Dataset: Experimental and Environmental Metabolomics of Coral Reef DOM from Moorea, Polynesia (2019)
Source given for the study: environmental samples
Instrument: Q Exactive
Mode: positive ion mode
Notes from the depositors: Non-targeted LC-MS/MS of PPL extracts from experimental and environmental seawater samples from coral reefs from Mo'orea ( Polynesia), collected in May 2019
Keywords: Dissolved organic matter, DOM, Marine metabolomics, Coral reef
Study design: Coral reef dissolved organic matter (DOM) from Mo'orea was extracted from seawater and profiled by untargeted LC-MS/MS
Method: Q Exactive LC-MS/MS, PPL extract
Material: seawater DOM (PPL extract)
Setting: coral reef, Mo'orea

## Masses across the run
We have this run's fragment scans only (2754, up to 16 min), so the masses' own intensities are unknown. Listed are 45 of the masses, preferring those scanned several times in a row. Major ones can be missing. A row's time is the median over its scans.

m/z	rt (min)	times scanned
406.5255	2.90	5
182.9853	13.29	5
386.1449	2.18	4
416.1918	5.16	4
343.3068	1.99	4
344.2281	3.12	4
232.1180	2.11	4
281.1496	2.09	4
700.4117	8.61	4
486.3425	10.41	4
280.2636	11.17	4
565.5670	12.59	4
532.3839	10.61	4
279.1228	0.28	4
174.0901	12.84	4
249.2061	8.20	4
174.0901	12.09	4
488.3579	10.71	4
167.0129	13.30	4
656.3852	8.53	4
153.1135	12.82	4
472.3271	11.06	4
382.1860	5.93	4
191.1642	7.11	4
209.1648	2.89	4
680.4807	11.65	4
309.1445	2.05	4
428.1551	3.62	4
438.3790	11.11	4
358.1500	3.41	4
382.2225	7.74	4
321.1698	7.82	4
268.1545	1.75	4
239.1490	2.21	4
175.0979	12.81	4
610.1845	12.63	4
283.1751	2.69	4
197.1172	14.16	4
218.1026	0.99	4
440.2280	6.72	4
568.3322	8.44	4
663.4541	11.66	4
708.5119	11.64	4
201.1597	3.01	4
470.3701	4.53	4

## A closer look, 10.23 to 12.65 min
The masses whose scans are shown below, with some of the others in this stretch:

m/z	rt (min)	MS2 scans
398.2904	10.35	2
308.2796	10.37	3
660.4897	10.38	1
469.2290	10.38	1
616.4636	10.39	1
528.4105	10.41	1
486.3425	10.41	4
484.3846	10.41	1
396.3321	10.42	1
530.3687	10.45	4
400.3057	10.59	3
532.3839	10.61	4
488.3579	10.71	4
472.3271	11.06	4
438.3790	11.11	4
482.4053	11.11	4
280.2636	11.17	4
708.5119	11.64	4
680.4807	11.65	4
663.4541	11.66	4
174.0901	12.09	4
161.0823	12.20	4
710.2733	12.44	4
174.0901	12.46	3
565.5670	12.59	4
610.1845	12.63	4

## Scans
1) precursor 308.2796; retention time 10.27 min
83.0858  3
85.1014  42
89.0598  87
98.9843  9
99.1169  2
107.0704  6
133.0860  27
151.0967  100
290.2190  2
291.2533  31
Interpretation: Tentatively 2-[2-(2-decoxyethoxy)ethoxy]ethanol, CCCCCCCCCCOCCOCCOCCO or a related isomer (C16H34O4, [M+NH4]+). Class: Organooxygen compounds.
Assigned peaks: m/z 291.2533 C16H35O4+ loss of NH3 | m/z 151.0967 C6H15O4+ | m/z 107.0704 C4H11O3+ | m/z 85.1014 C6H13+

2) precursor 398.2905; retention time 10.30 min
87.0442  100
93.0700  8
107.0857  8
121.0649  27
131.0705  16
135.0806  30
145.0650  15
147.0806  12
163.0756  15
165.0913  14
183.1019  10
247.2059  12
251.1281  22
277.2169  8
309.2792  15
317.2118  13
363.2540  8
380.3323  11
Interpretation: C22H40NO5+; most likely C22H36O5 as [M+NH4]+. No structure assigned.
Assigned peaks: m/z 363.2540 C22H35O4+ loss of H2O + NH3 | m/z 317.2118 C20H29O3+ | m/z 309.2792 C20H37O2+ loss of C2H3NO3 | m/z 277.2169 C18H29O2+ | m/z 247.2059 C17H27O+ | m/z 183.1019 C10H15O3+ | m/z 165.0913 C10H13O2+ | m/z 163.0756 C10H11O2+ | m/z 147.0806 C10H11O+ | m/z 145.0650 C10H9O+ | m/z 135.0806 C9H11O+ | m/z 131.0705 C6H11O3+ | m/z 121.0649 C8H9O+ | m/z 107.0857 C8H11+ | m/z 93.0700 C7H9+ | m/z 87.0442 C4H7O2+

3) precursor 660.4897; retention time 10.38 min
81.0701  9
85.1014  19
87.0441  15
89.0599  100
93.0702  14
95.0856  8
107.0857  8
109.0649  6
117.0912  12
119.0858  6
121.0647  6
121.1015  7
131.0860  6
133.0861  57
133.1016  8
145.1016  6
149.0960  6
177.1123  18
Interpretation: Tentatively CCCCCCCCCCOCCOCCOCCOCCOCCOCCOCCOCCOCCOCCOCCO or a related isomer (C32H66O12, [M+NH4]+). Class: Organooxygen compounds.
Candidates for C32H66O12 [M+NH4]+, with the chance of each: CCCCCCCCCCOCCOCCOCCOCCOCCOCCOCCOCCOCCOCCOCCO (0.37) | not listed (0.63)
Assigned peaks: m/z 177.1123 C8H17O4+ | m/z 149.0960 C10H13O+ | m/z 145.1016 C11H13+ | m/z 133.1016 C10H13+ | m/z 133.0861 C6H13O3+ | m/z 131.0860 C10H11+ | m/z 121.1015 C9H13+ | m/z 121.0647 C8H9O+ | m/z 119.0858 C9H11+ | m/z 117.0912 C6H13O2+ | m/z 109.0649 C7H9O+ | m/z 107.0857 C8H11+ | m/z 95.0856 C7H11+ | m/z 93.0702 C7H9+ | m/z 89.0599 C4H9O2+ | m/z 87.0441 C4H7O2+ | m/z 85.1014 C6H13+ | m/z 81.0701 C6H9+

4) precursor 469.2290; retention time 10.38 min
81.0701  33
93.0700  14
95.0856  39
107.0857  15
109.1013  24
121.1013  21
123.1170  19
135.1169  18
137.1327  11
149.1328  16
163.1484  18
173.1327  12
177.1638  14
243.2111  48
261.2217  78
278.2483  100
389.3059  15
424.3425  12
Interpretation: Low-mass fragments fit 173.1327 C13H17+, 163.1484 C12H19+, 149.1328 C11H17+, 137.1327 C10H17+, 135.1169 C10H15+, 123.1170 C9H15+, 121.1013 C9H13+, 109.1013 C8H13+, 107.0857 C8H11+, 95.0856 C7H11+, 93.0700 C7H9+, 81.0701 C6H9+. Tentative formulas, best first: C21H33N4O8+ 0.17. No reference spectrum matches.

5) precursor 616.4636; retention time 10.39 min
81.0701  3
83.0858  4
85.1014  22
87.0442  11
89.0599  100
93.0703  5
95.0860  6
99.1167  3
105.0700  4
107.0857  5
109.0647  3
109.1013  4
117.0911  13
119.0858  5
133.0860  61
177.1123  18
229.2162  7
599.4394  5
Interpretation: Tentatively CCCCCCCCCCOCCOCCOCCOCCOCCOCCOCCOCCOCCOCCO or a related isomer (C30H62O11, [M+NH4]+). Class: Organooxygen compounds.
Candidates for C30H62O11 [M+NH4]+, with the chance of each: CCCCCCCCCCOCCOCCOCCOCCOCCOCCOCCOCCOCCOCCO (0.35) | not listed (0.65)
Assigned peaks: m/z 229.2162 C14H29O2+ | m/z 177.1123 C8H17O4+ | m/z 133.0860 C6H13O3+ | m/z 119.0858 C9H11+ | m/z 117.0911 C6H13O2+ | m/z 109.1013 C8H13+ | m/z 107.0857 C8H11+ | m/z 95.0860 C7H11+ | m/z 93.0703 C7H9+ | m/z 89.0599 C4H9O2+ | m/z 87.0442 C4H7O2+ | m/z 85.1014 C6H13+ | m/z 83.0858 C6H11+

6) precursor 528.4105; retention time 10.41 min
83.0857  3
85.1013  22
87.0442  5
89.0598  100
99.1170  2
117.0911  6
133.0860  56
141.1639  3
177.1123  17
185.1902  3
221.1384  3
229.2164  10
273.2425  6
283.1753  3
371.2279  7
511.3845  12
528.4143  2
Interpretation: Tentatively CCCCCCCCCCOCCOCCOCCOCCOCCOCCOCCOCCO or a related isomer (C26H54O9, [M+NH4]+). Class: Organooxygen compounds.
Assigned peaks: m/z 528.4143 precursor | m/z 511.3845 C26H55O9+ loss of NH3 | m/z 371.2279 C16H35O9+ | m/z 273.2425 C16H33O3+ | m/z 229.2164 C14H29O2+ | m/z 177.1123 C8H17O4+ | m/z 133.0860 C6H13O3+ | m/z 117.0911 C6H13O2+ | m/z 89.0598 C4H9O2+ | m/z 87.0442 C4H7O2+ | m/z 85.1013 C6H13+

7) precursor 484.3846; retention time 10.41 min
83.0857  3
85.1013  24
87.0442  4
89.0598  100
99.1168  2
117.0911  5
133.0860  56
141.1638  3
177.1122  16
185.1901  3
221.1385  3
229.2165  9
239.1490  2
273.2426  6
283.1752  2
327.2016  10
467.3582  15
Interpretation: Tentatively CCCCCCCCCCOCCOCCOCCOCCOCCOCCOCCO or a related isomer (C24H50O8, [M+NH4]+). Class: Organooxygen compounds.
Assigned peaks: m/z 467.3582 C24H51O8+ loss of NH3 | m/z 327.2016 C14H31O8+ | m/z 229.2165 C14H29O2+ | m/z 177.1122 C8H17O4+ | m/z 133.0860 C6H13O3+ | m/z 117.0911 C6H13O2+ | m/z 89.0598 C4H9O2+ | m/z 85.1013 C6H13+

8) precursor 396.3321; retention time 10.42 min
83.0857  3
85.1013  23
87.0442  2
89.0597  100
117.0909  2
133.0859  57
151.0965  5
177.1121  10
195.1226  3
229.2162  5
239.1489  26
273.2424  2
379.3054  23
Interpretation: Tentatively 2-[2-[2-[2-(2-decoxyethoxy)ethoxy]ethoxy]ethoxy]ethanol, CCCCCCCCCCOCCOCCOCCOCCOCCO or a related isomer (C20H42O6, [M+NH4]+). Class: Organooxygen compounds.
Assigned peaks: m/z 379.3054 C20H43O6+ loss of NH3 | m/z 239.1489 C10H23O6+ | m/z 177.1121 C8H17O4+ | m/z 151.0965 C6H15O4+ | m/z 133.0859 C6H13O3+ | m/z 89.0597 C4H9O2+ | m/z 85.1013 C6H13+

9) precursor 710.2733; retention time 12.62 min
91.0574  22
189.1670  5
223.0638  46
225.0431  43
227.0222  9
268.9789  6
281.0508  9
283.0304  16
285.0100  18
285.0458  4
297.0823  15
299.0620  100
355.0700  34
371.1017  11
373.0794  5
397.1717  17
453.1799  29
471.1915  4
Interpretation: Reads as siloxane background ion.

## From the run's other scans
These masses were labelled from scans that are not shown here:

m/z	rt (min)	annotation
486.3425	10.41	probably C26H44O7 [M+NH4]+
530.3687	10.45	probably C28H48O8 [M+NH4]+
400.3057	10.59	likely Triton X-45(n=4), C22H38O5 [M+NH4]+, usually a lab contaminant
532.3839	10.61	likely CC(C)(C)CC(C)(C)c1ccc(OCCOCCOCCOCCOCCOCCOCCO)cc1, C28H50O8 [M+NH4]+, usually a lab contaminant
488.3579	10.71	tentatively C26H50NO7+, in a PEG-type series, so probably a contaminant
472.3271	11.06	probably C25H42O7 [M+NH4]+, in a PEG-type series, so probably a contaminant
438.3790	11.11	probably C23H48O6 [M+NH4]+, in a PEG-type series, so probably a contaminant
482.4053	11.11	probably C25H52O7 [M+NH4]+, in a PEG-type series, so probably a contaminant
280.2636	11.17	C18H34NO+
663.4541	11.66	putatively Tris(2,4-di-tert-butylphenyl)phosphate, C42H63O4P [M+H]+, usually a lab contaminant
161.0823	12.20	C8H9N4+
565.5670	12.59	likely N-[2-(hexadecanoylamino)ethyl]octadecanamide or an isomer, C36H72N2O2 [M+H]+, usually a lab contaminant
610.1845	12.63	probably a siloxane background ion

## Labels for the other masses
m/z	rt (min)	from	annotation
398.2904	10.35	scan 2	probably C22H36O5 [M+NH4]+
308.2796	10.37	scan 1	tentatively 2-[2-(2-decoxyethoxy)ethoxy]ethanol or an isomer, C16H34O4 [M+NH4]+, usually a lab contaminant
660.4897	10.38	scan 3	tentatively CCCCCCCCCCOCCOCCOCCOCCOCCOCCOCCOCCOCCOCCOCCO or an isomer, C32H66O12 [M+NH4]+, usually a lab contaminant
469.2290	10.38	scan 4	not assigned
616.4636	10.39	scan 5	tentatively CCCCCCCCCCOCCOCCOCCOCCOCCOCCOCCOCCOCCOCCO or an isomer, C30H62O11 [M+NH4]+, usually a lab contaminant
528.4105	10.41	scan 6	tentatively CCCCCCCCCCOCCOCCOCCOCCOCCOCCOCCOCCO or an isomer, C26H54O9 [M+NH4]+, usually a lab contaminant
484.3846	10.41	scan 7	tentatively CCCCCCCCCCOCCOCCOCCOCCOCCOCCOCCO or an isomer, C24H50O8 [M+NH4]+, usually a lab contaminant
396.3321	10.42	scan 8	tentatively 2-[2-[2-[2-(2-decoxyethoxy)ethoxy]ethoxy]ethoxy]ethanol or an isomer, C20H42O6 [M+NH4]+, usually a lab contaminant
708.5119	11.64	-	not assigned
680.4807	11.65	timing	probably [M+NH4]+ of the molecule that gives 663.4541 (putatively Tris(2,4-di-tert-butylphenyl)phosphate), usually a lab contaminant
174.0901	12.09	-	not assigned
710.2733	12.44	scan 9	probably a siloxane background ion
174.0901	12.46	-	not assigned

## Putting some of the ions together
- At 11.66 min, 2 masses probably come from one molecule, putatively Tris(2,4-di-tert-butylphenyl)phosphate (C42H63O4P), usually a lab contaminant: 663.4541 [M+H]+ and 680.4807 [M+NH4]+.